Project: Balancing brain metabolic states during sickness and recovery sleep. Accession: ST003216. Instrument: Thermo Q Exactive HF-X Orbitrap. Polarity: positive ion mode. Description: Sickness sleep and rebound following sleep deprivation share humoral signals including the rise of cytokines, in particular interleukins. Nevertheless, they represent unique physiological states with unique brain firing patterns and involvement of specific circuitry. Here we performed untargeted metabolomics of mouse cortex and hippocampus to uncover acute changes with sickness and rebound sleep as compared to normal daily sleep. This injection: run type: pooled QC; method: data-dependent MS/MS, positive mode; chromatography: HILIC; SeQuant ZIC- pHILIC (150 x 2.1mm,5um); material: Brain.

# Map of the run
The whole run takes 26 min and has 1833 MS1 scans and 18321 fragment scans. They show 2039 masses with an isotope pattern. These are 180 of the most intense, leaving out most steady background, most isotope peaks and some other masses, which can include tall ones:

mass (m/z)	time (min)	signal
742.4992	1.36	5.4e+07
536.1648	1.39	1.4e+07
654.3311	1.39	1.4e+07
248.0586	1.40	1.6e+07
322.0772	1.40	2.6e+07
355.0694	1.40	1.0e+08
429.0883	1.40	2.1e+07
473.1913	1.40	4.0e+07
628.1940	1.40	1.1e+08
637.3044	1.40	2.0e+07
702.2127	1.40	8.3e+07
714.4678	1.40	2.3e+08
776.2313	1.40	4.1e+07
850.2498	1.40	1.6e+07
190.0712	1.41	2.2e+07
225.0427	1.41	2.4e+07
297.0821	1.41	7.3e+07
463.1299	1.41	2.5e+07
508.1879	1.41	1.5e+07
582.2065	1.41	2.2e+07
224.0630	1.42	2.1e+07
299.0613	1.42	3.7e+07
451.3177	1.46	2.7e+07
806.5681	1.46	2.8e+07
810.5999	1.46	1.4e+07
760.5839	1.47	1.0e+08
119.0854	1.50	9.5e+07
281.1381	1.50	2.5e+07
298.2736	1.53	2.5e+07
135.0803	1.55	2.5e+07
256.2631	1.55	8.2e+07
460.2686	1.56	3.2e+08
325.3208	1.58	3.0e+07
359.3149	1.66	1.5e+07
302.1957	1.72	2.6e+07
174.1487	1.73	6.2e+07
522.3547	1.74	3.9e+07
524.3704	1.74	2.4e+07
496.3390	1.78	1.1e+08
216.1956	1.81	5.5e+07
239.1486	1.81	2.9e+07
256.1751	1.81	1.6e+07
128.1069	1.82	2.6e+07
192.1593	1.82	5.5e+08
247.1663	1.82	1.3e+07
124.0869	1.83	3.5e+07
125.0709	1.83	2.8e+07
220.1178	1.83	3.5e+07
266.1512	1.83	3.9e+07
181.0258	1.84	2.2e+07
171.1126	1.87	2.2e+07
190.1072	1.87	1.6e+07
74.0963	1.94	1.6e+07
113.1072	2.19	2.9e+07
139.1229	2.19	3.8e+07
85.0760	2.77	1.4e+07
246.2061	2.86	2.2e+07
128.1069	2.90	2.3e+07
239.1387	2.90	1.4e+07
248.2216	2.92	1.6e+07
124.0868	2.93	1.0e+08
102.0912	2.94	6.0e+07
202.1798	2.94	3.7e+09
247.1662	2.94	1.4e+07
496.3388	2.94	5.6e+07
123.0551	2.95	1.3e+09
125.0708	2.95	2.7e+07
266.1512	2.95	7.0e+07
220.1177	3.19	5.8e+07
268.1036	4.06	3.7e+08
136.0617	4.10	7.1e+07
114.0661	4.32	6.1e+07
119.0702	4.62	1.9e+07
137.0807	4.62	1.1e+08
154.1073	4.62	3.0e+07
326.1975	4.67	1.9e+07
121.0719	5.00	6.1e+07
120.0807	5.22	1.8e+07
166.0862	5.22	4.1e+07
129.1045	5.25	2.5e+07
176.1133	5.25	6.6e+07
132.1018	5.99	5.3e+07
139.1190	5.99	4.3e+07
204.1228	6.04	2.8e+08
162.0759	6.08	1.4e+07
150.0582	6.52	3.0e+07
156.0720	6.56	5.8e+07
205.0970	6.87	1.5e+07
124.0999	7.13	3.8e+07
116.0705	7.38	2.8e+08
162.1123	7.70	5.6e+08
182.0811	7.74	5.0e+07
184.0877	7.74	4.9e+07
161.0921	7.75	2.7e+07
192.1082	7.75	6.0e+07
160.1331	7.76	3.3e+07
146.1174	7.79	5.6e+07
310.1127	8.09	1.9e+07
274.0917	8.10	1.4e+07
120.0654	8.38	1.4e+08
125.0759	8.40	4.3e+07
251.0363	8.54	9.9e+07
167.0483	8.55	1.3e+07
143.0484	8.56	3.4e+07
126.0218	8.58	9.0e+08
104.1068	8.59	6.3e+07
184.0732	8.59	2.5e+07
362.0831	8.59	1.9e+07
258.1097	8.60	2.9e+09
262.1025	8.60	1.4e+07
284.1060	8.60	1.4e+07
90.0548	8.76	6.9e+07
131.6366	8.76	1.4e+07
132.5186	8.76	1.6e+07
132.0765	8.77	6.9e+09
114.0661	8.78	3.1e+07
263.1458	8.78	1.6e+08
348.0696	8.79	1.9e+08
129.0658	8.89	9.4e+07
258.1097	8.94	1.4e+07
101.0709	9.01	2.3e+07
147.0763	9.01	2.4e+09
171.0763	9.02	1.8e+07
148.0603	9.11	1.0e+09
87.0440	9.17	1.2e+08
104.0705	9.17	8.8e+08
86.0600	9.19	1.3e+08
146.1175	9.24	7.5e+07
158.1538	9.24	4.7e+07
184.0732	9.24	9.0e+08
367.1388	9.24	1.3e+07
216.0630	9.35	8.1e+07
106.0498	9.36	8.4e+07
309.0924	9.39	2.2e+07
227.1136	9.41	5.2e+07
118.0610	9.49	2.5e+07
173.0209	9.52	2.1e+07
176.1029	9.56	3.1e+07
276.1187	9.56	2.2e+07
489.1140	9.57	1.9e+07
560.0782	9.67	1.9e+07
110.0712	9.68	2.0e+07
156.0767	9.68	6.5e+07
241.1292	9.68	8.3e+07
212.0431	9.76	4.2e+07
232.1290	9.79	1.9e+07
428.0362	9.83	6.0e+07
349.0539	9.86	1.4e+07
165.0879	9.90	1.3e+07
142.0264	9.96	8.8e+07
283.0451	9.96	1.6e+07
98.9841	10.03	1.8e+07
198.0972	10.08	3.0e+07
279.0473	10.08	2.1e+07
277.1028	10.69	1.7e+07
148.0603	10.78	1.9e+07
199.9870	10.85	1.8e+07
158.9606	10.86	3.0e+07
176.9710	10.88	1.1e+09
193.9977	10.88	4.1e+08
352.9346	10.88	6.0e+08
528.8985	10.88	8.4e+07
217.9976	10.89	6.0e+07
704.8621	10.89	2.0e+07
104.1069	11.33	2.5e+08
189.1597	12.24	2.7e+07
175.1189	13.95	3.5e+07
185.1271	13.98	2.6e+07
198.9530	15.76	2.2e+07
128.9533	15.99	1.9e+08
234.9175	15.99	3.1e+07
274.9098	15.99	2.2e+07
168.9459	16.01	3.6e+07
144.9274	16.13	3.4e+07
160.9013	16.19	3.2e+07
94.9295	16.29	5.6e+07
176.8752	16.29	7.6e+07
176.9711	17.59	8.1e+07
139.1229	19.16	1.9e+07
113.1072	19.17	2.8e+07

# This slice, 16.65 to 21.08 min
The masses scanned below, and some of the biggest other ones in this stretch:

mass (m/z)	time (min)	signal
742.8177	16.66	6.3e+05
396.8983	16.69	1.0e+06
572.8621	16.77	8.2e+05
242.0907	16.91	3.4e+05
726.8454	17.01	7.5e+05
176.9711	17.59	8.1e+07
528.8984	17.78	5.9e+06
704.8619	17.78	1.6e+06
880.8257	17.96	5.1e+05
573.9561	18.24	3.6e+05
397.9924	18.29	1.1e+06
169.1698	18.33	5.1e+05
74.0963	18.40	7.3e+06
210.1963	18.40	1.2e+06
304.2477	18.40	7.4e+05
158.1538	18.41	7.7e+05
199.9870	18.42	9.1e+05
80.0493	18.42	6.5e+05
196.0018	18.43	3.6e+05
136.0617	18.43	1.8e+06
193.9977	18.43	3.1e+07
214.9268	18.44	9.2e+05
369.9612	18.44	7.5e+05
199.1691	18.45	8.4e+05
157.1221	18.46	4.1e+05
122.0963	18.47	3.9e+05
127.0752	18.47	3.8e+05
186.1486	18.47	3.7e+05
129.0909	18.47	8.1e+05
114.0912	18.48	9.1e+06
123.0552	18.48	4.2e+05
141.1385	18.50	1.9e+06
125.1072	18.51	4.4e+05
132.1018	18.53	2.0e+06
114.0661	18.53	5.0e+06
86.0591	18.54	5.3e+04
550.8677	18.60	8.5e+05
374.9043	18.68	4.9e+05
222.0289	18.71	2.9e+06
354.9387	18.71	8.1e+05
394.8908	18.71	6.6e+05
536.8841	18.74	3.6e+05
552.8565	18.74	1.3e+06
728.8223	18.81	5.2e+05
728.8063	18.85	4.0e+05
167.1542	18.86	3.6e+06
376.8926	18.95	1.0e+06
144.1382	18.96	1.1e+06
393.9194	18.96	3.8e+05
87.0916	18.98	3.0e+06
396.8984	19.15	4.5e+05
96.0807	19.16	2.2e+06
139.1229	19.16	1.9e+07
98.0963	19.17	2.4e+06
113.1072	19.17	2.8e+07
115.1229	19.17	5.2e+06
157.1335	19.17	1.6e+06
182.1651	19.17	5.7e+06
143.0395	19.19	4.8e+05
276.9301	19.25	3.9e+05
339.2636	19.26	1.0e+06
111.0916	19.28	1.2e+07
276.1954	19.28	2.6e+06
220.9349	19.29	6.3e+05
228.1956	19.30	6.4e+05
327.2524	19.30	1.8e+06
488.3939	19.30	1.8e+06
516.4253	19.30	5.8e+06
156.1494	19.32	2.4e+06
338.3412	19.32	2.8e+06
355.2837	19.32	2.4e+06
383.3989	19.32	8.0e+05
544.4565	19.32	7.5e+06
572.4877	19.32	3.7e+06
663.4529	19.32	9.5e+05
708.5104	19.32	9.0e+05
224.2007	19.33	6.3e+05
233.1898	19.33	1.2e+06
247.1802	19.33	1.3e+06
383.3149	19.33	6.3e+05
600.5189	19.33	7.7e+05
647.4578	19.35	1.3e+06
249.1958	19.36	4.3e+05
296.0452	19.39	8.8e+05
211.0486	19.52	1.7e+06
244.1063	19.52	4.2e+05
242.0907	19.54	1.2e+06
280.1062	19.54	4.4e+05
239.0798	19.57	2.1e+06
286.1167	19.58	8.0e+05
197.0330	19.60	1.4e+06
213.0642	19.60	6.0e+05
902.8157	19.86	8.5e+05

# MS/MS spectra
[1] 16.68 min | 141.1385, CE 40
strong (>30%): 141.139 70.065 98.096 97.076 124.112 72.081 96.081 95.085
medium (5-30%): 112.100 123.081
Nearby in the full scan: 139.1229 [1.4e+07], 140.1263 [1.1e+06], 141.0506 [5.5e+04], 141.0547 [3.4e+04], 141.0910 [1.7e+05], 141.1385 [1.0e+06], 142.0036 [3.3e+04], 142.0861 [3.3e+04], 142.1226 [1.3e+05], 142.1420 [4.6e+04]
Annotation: C8H17N2+; most likely C8H16N2 as [M+H]+. No structure assigned. Estimated probability 0.84.
Peaks: 70.065 C4H8N+ (loss of C4H9N) | 72.081 C4H10N+ (loss of C4H7N) | 95.085 C7H11+ (loss of CH6N2) | 96.081 C6H10N+ (loss of C2H7N) | 97.076 C5H9N2+ (loss of C3H8) | 98.096 C6H12N+ (loss of C2H5N) | 124.112 C8H14N+ (loss of NH3) | 141.139 C8H17N2+ (precursor)

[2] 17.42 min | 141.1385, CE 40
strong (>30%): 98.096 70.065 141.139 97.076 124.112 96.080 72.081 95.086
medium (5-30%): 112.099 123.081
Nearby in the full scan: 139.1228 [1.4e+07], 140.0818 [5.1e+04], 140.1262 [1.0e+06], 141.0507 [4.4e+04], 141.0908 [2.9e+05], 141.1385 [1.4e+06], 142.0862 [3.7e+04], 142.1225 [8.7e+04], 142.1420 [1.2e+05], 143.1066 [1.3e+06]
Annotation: Ion formula C8H17N2+; adduct and structure open. Estimated probability 1.00.
Peaks: 70.065 C4H8N+ (loss of C4H9N) | 72.081 C4H10N+ (loss of C4H7N) | 95.086 C7H11+ (loss of CH6N2) | 96.080 C6H10N+ (loss of C2H7N) | 97.076 C5H9N2+ (loss of C3H8) | 98.096 C6H12N+ (loss of C2H5N) | 124.112 C8H14N+ (loss of NH3) | 141.139 C8H17N2+ (precursor)

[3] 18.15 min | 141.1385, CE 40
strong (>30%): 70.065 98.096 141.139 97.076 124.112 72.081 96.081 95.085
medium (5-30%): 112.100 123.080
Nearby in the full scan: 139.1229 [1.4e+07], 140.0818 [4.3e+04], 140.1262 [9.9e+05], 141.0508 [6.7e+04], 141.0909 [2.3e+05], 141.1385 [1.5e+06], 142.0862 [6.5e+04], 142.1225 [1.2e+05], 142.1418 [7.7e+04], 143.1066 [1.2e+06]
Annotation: C8H17N2+; most likely C8H16N2 as [M+H]+. No structure assigned. Estimated probability 0.84.
Peaks: 70.065 C4H8N+ (loss of C4H9N) | 72.081 C4H10N+ (loss of C4H7N) | 95.085 C7H11+ (loss of CH6N2) | 96.081 C6H10N+ (loss of C2H7N) | 97.076 C5H9N2+ (loss of C3H8) | 98.096 C6H12N+ (loss of C2H5N) | 124.112 C8H14N+ (loss of NH3) | 141.139 C8H17N2+ (precursor)

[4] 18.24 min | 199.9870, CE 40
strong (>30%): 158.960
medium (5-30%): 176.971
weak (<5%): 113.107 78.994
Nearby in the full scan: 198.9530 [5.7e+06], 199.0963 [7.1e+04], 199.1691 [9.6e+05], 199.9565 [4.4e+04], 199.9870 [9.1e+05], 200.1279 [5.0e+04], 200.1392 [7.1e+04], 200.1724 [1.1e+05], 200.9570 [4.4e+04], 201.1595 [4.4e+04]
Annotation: Ion formula probably C3H8NO5P2+. Estimated probability 0.51.
Peaks: 158.960 CH5O5P2+ (loss of C2H3N)

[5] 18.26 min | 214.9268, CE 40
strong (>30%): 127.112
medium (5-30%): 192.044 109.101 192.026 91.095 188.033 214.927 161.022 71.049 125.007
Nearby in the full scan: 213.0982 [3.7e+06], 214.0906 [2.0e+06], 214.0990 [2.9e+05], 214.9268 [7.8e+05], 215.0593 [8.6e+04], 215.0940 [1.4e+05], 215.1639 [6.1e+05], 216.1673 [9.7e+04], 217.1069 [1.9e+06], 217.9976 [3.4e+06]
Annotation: Ion formula CH6KO6P2+; adduct and structure open. Another ion of the same compound would help confirm this. Much of the strong signal is not assigned to this ion. The spectrum may be mixed.

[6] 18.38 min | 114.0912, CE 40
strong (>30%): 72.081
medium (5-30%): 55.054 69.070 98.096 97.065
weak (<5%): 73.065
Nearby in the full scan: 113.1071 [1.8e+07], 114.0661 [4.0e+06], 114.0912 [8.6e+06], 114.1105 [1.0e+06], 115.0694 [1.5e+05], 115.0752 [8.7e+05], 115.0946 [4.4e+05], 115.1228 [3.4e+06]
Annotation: Ion formula C6H12NO+; adduct and structure open. Estimated probability 0.99.
Peaks: 55.054 C4H7+ (loss of C2H5NO) | 69.070 C5H9+ (loss of CH3NO) | 72.081 C4H10N+ (loss of C2H2O) | 97.065 C6H9O+ (loss of NH3)

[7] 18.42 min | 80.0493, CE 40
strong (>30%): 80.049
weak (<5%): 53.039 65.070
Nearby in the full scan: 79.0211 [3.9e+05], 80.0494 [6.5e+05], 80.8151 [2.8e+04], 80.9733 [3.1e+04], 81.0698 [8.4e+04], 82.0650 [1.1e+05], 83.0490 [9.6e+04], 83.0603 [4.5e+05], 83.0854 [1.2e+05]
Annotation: Ion formula C5H6N+; adduct and structure open. Another ion of the same compound would help confirm this. Estimated probability 0.98.
Peaks: 53.039 C4H5+ (loss of HCN) | 80.049 C5H6N+ (precursor)

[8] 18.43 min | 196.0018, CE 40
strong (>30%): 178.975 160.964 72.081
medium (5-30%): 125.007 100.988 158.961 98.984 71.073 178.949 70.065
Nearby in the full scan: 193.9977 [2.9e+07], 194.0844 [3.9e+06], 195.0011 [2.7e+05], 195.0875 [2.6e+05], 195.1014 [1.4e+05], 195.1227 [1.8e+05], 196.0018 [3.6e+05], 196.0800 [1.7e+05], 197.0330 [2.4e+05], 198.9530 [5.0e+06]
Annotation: Reads as inorganic or metal-containing ion. Estimated probability 0.80.

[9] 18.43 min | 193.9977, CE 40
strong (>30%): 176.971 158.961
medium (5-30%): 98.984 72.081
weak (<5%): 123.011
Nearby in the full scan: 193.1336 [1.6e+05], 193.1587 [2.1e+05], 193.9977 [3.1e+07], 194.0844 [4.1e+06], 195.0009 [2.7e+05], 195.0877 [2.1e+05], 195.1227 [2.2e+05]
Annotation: [M+NH4]+ of CH6O6P2, probably Medronic acid, O=P(O)(O)CP(=O)(O)O. Estimated probability 0.80. Class: Organic phosphonic acids and derivatives.
Peaks: 158.961 CH5O5P2+ (loss of H2O + NH3) | 176.971 CH7O6P2+ (loss of NH3)
Chance of each structure for CH6O6P2 [M+NH4]+: Medronic acid, O=P(O)(O)CP(=O)(O)O: 80% | not listed: 20%

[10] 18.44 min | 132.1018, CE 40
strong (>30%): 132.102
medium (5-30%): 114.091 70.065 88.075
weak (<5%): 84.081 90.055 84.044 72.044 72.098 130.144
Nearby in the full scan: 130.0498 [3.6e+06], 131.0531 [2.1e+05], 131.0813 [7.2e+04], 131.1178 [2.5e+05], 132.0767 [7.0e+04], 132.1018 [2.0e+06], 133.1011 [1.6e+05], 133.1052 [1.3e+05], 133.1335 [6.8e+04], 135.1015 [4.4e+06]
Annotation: Level 3: C6H13NO2 | [M+H]+ | 4-(2-Hydroxyethyl)morpholine or isomer | OCCN1CCOCC1.
Peaks: 70.065 C4H8N+ (loss of C2H6O2) | 84.081 C5H10N+ (loss of CH4O2) | 88.075 C4H10NO+ (loss of C2H4O) | 114.091 C6H12NO+ (loss of H2O) | 132.102 C6H14NO2+ (precursor)

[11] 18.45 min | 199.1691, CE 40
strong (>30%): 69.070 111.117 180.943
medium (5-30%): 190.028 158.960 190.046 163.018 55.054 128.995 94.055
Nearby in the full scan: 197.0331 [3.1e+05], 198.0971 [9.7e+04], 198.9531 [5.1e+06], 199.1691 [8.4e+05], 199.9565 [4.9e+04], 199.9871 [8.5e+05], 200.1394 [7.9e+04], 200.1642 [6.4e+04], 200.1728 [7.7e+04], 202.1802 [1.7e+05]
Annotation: Ion formula C12H23O2+; adduct and structure open. Estimated probability 0.97.
Peaks: 55.054 C4H7+ (loss of C8H16O2) | 69.070 C5H9+ (loss of C7H14O2) | 111.117 C8H15+ (loss of C4H8O2)

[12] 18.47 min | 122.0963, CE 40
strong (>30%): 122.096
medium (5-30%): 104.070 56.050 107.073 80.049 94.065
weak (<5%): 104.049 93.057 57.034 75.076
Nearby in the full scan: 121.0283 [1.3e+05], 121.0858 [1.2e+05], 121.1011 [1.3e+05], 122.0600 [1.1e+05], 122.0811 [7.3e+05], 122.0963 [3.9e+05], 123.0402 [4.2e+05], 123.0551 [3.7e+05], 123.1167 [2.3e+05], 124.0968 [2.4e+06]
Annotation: C8H12N+; most likely C8H11N as [M+H]+. No structure assigned. The spectrum may be mixed.

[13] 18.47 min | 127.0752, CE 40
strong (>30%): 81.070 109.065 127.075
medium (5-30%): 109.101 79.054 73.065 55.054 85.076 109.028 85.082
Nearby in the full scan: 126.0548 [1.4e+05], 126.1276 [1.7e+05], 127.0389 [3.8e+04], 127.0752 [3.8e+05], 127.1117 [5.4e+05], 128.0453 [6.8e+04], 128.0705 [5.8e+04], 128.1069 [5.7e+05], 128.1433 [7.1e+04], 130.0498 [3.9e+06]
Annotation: C7H11O2+; most likely C7H10O2 as [M+H]+. No structure assigned. Estimated probability 0.99.
Peaks: 55.054 C4H7+ (loss of C3H4O2) | 73.065 C4H9O+ (loss of C3H2O) | 79.054 C6H7+ (loss of CH4O2) | 81.070 C6H9+ (loss of CH2O2) | 109.065 C7H9O+ (loss of H2O) | 127.075 C7H11O2+ (precursor)

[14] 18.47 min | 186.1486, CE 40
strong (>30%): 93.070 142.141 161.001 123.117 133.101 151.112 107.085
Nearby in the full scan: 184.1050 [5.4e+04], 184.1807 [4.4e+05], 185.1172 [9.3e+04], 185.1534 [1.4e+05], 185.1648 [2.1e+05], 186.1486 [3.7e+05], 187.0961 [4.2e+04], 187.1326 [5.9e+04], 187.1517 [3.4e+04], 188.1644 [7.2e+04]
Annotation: C10H20NO2+; most likely C10H16O2 as [M+NH4]+. No structure assigned. Estimated probability 0.77.
Peaks: 93.070 C7H9+ | 107.085 C8H11+ | 123.117 C9H15+ (loss of CH5NO2) | 133.101 C10H13+ (loss of 2 H2O + NH3) | 151.112 C10H15O+ (loss of H2O + NH3)

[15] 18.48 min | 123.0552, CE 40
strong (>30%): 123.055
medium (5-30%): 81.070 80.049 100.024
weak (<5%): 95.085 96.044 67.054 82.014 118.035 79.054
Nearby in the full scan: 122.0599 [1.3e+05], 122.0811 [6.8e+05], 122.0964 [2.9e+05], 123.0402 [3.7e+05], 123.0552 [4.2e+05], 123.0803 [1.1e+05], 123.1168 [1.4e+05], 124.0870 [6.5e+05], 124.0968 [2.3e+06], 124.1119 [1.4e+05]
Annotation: Ion formula C6H7N2O+; adduct and structure open. The spectrum may be mixed.

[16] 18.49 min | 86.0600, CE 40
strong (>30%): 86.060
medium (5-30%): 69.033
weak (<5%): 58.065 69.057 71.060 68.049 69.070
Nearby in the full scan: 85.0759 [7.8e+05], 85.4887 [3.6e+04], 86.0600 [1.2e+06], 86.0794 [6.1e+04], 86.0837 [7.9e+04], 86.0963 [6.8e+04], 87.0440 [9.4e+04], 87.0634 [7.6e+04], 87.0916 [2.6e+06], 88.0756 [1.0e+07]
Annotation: Ion formula C4H8NO+; adduct and structure open. Estimated probability 1.00.
Peaks: 58.065 C3H8N+ (loss of CO) | 68.049 C4H6N+ (loss of H2O) | 69.033 C4H5O+ (loss of NH3) | 86.060 C4H8NO+ (precursor)

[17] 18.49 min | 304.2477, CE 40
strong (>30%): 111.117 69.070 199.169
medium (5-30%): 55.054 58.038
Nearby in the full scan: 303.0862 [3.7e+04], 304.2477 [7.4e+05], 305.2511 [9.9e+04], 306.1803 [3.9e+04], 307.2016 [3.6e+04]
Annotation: Ion formula C16H34NO4+; adduct and structure open. Estimated probability 1.00. Class: Carboxylic acids and derivatives.
Peaks: 55.054 C4H7+ | 69.070 C5H9+ | 111.117 C8H15+ (loss of C8H19NO4) | 199.169 C12H23O2+ (loss of C4H11NO2)

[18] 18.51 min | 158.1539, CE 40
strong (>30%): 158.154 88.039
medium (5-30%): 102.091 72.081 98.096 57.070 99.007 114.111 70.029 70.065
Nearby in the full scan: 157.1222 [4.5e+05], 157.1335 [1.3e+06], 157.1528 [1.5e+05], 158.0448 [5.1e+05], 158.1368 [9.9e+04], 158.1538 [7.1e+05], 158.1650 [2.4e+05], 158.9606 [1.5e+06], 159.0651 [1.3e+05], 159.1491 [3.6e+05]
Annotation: C9H20NO+; most likely C9H19NO as [M+H]+. No structure assigned. Estimated probability 0.74. The spectrum may be mixed.
Peaks: 57.070 C4H9+ (loss of C5H11NO) | 70.065 C4H8N+ (loss of C5H12O) | 72.081 C4H10N+ (loss of C5H10O) | 98.096 C6H12N+ (loss of C3H8O) | 102.091 C5H12NO+ (loss of C4H8) | 158.154 C9H20NO+ (precursor)

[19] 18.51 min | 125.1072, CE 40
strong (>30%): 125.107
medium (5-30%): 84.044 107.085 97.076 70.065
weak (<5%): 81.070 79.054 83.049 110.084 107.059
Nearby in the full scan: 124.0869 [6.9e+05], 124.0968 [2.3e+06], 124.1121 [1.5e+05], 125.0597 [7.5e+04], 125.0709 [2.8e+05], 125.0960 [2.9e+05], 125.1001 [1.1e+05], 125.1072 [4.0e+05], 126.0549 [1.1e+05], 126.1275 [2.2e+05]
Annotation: Ion formula C7H13N2+; adduct and structure open. The spectrum may be mixed.

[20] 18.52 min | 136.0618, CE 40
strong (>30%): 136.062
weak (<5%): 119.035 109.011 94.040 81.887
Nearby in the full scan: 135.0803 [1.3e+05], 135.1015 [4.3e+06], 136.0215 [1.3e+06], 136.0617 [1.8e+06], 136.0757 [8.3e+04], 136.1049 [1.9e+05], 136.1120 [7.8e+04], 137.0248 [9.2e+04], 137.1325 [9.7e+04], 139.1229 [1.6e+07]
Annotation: Ion formula C5H6N5+; adduct and structure open. Estimated probability 1.00. Class: Imidazopyrimidines.
Peaks: 94.040 C4H4N3+ (loss of CH2N2) | 119.035 C5H3N4+ (loss of NH3) | 136.062 C5H6N5+ (precursor)

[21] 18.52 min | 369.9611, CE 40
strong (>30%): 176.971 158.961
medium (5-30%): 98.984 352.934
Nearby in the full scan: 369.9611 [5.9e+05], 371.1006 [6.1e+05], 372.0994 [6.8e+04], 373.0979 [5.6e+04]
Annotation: Reads as inorganic or metal-containing ion. Estimated probability 0.80.

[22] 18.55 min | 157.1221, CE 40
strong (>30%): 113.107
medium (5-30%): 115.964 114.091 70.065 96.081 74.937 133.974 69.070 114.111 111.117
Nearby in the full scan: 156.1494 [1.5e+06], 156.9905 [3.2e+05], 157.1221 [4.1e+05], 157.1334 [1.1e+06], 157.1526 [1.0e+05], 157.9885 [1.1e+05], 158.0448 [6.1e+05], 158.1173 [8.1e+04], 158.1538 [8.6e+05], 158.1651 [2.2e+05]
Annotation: Low-mass fragments fit 114.091 C6H12NO+, 113.107 C6H13N2+, 111.117 C8H15+, 96.081 C6H10N+, 69.070 C5H9+. No confident formula. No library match. The spectrum may be mixed.

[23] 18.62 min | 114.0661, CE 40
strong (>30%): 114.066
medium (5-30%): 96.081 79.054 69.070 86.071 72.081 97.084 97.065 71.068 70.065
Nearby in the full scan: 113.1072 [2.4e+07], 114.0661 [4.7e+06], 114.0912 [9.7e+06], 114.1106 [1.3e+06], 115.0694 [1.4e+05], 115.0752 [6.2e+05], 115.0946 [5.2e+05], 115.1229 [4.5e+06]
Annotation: C4H8N3O+; most likely C4H7N3O as [M+H]+. No structure assigned. The spectrum may be mixed.

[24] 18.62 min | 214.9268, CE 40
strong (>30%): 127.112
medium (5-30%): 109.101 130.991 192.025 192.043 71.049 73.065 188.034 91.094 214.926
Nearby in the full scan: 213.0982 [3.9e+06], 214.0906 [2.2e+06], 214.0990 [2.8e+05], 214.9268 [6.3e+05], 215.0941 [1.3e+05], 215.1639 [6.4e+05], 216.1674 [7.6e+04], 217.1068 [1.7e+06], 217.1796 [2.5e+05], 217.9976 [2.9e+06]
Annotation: Ion formula CH6KO6P2+; adduct and structure open. Another ion of the same compound would help confirm this. Much of the strong signal is not assigned to this ion. The spectrum may be mixed.

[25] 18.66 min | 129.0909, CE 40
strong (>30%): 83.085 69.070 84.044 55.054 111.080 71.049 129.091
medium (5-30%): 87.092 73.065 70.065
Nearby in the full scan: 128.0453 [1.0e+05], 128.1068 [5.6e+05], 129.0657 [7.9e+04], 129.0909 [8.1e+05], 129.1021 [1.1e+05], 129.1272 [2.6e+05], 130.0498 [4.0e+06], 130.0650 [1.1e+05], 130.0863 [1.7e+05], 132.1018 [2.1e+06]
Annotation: Mass differences fit H2O to 111.080, CH2O2 to 83.085, C2H4O2 to 69.070. Low-mass fragments fit 111.080 C7H11O+, 87.092 C4H11N2+, 84.044 C4H6NO+, 83.085 C6H11+, 73.065 C4H9O+, 71.049 C4H7O+, 70.065 C4H8N+, 69.070 C5H9+, 55.054 C4H7+. Possible markers: 84.044 (glutamate or glutamine fragment), 70.065 (proline immonium). No confident formula. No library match.

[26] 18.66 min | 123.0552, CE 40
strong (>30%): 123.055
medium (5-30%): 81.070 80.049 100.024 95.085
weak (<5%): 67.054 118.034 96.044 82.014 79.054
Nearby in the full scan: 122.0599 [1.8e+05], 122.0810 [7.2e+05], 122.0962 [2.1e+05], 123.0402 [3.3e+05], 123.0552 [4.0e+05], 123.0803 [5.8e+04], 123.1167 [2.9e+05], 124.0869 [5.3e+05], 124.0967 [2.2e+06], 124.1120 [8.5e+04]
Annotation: Ion formula C6H7N2O+; adduct and structure open. The spectrum may be mixed.

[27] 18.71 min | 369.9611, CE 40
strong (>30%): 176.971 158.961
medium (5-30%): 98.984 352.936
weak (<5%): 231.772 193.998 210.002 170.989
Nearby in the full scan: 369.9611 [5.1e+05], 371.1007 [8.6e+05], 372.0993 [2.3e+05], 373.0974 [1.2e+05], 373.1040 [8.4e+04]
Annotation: Reads as inorganic or metal-containing ion. Estimated probability 0.80.

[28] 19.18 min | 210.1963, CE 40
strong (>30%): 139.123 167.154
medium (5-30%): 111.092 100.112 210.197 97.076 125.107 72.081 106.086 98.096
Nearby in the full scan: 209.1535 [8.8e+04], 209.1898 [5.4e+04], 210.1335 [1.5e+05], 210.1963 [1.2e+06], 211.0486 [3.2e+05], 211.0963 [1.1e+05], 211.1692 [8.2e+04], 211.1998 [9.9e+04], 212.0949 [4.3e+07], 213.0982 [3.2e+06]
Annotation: Ion formula C12H24N3+; adduct and structure open. Estimated probability 0.98.
Peaks: 72.081 C4H10N+ (loss of C8H14N2) | 97.076 C5H9N2+ (loss of C7H15N) | 98.096 C6H12N+ (loss of C6H12N2) | 100.112 C6H14N+ (loss of C6H10N2) | 111.092 C6H11N2+ (loss of C6H13N) | 125.107 C7H13N2+ (loss of C5H11N) | 139.123 C8H15N2+ (loss of C4H9N) | 167.154 C10H19N2+ (loss of C2H5N) | 210.197 C12H24N3+ (precursor)

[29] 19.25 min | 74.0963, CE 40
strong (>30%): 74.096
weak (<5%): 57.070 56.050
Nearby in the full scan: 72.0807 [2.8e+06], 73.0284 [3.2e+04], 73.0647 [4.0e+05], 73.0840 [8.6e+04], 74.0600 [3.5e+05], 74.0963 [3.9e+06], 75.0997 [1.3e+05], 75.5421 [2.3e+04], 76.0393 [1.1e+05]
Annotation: Ion formula probably C4H12N+. May be an in-source fragment. Estimated probability 0.55.
Peaks: 57.070 C4H9+ (loss of NH3) | 74.096 C4H12N+ (precursor)

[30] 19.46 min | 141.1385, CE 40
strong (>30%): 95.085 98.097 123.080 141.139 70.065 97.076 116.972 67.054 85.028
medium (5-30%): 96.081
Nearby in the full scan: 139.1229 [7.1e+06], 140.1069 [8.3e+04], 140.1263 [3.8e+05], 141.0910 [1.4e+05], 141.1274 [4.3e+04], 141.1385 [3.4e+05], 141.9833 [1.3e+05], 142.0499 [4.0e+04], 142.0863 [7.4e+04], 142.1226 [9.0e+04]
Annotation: Ion formula C8H17N2+; adduct and structure open. Estimated probability 0.97.
Peaks: 67.054 C5H7+ (loss of C3H10N2) | 70.065 C4H8N+ (loss of C4H9N) | 95.085 C7H11+ (loss of CH6N2) | 96.081 C6H10N+ (loss of C2H7N) | 97.076 C5H9N2+ (loss of C3H8) | 98.097 C6H12N+ (loss of C2H5N) | 141.139 C8H17N2+ (precursor)

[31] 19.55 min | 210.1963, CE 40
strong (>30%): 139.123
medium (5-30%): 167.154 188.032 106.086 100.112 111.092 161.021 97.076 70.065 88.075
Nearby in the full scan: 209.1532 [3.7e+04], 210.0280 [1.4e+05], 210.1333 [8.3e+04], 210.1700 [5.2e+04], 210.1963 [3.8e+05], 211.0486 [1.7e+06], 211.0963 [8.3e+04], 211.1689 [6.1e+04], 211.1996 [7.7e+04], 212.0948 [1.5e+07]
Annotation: Ion formula C12H24N3+; adduct and structure open. Estimated probability 0.98.
Peaks: 70.065 C4H8N+ (loss of C8H16N2) | 97.076 C5H9N2+ (loss of C7H15N) | 100.112 C6H14N+ (loss of C6H10N2) | 111.092 C6H11N2+ (loss of C6H13N) | 139.123 C8H15N2+ (loss of C4H9N) | 167.154 C10H19N2+ (loss of C2H5N)

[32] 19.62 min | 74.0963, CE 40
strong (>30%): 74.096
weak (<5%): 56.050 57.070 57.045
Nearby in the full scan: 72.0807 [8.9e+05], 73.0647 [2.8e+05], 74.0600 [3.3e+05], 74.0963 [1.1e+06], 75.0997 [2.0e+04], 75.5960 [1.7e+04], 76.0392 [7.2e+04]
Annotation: Ion formula C4H12N+; adduct and structure open.

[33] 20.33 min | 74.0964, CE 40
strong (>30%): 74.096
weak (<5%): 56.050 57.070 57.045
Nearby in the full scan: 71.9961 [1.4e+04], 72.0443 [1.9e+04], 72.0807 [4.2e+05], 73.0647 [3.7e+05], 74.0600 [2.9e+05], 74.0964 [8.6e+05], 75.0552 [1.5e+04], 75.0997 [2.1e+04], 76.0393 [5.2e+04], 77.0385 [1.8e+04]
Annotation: Ion formula C4H12N+; adduct and structure open. May be an in-source fragment.

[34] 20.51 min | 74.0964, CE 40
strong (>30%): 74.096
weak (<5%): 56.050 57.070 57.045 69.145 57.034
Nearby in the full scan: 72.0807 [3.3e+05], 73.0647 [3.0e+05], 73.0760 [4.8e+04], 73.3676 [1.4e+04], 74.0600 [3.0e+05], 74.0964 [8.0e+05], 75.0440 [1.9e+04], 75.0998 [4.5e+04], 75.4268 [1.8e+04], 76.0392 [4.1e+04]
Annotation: Ion formula C4H12N+; adduct and structure open.

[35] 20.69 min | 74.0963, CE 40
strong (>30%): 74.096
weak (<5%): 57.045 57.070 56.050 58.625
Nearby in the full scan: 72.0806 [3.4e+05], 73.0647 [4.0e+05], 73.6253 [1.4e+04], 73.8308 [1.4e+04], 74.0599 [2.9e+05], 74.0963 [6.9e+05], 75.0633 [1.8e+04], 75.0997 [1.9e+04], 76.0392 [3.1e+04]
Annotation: Ion formula C4H12N+; adduct and structure open.

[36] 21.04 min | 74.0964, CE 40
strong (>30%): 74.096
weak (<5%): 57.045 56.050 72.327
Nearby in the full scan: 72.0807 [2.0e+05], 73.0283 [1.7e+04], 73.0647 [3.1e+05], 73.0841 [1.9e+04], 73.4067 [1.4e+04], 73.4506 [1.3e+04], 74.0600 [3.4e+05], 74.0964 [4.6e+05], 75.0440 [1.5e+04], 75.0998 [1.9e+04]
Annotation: Ion formula probably C4H12N+.

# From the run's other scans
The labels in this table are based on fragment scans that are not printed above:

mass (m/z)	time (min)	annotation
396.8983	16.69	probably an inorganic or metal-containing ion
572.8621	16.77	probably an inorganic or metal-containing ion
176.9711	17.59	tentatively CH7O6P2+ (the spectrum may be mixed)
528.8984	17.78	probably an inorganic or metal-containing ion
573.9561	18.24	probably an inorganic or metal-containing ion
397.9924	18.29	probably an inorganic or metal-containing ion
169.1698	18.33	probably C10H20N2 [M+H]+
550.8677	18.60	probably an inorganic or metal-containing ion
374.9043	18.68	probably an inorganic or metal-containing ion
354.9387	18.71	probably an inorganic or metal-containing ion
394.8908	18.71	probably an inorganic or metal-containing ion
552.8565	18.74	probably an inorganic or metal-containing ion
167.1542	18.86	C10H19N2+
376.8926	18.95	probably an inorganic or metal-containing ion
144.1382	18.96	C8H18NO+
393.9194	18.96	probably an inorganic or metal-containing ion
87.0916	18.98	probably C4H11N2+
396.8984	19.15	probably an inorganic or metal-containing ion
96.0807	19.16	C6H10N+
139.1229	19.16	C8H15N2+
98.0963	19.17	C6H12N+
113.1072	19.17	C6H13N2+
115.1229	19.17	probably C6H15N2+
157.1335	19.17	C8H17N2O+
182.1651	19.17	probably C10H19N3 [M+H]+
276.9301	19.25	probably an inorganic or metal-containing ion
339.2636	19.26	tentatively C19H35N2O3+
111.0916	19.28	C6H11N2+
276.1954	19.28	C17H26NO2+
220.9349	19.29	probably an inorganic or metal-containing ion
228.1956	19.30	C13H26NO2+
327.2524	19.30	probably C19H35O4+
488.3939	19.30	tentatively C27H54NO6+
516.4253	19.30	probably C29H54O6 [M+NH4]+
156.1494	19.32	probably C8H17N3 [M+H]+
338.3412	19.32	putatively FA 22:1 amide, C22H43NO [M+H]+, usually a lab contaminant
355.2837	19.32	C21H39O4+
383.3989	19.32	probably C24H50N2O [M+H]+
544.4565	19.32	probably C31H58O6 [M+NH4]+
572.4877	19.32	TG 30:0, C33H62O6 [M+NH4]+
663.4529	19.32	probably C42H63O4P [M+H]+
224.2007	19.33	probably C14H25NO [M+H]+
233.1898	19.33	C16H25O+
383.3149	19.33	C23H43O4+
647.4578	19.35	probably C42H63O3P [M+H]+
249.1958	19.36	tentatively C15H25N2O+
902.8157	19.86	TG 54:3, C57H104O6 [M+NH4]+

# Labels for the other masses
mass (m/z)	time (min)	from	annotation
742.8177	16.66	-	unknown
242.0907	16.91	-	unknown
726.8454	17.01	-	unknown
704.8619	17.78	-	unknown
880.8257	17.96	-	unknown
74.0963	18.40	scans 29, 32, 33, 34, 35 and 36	tentatively C4H12N+
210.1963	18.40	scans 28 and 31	C12H24N3+
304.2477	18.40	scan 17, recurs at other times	C16H34NO4+ (perhaps background, or a peak's tail)
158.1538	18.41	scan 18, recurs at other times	probably C9H19NO [M+H]+ (the spectrum may be mixed) (perhaps background, or a peak's tail)
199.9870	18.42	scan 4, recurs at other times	tentatively C3H8NO5P2+ (perhaps background, or a peak's tail)
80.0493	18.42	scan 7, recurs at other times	probably C5H6N+ (perhaps background, or a peak's tail)
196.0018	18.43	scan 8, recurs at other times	probably an inorganic or metal-containing ion (perhaps background, or a peak's tail)
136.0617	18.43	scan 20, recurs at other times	C5H6N5+ (perhaps background, or a peak's tail)
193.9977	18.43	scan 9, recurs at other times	likely Medronic acid, CH6O6P2 [M+NH4]+ (perhaps background, or a peak's tail)
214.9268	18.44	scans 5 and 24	probably CH6KO6P2+ (the spectrum may be mixed)
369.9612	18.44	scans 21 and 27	probably an inorganic or metal-containing ion
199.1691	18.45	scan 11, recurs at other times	C12H23O2+ (perhaps background, or a peak's tail)
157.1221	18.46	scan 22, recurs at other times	unknown (perhaps background, or a peak's tail)
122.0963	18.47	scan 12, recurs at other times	probably C8H11N [M+H]+ (the spectrum may be mixed) (perhaps background, or a peak's tail)
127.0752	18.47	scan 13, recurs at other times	probably C7H10O2 [M+H]+ (perhaps background, or a peak's tail)
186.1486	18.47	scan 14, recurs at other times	probably C10H16O2 [M+NH4]+ (perhaps background, or a peak's tail)
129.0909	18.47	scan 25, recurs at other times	unknown (perhaps background, or a peak's tail)
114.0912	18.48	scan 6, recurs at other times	C6H12NO+ (perhaps background, or a peak's tail)
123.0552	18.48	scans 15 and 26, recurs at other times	probably C6H7N2O+ (the spectrum may be mixed) (perhaps background, or a peak's tail)
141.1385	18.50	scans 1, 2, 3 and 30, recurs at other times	probably C8H16N2 [M+H]+ (perhaps background, or a peak's tail)
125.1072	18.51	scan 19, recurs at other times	probably C7H13N2+ (the spectrum may be mixed) (perhaps background, or a peak's tail)
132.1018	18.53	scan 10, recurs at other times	tentatively 4-(2-Hydroxyethyl)morpholine or an isomer, C6H13NO2 [M+H]+, usually a lab contaminant (perhaps background, or a peak's tail)
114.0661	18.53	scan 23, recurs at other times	probably C4H7N3O [M+H]+ (the spectrum may be mixed) (perhaps background, or a peak's tail)
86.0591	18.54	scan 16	C4H8NO+
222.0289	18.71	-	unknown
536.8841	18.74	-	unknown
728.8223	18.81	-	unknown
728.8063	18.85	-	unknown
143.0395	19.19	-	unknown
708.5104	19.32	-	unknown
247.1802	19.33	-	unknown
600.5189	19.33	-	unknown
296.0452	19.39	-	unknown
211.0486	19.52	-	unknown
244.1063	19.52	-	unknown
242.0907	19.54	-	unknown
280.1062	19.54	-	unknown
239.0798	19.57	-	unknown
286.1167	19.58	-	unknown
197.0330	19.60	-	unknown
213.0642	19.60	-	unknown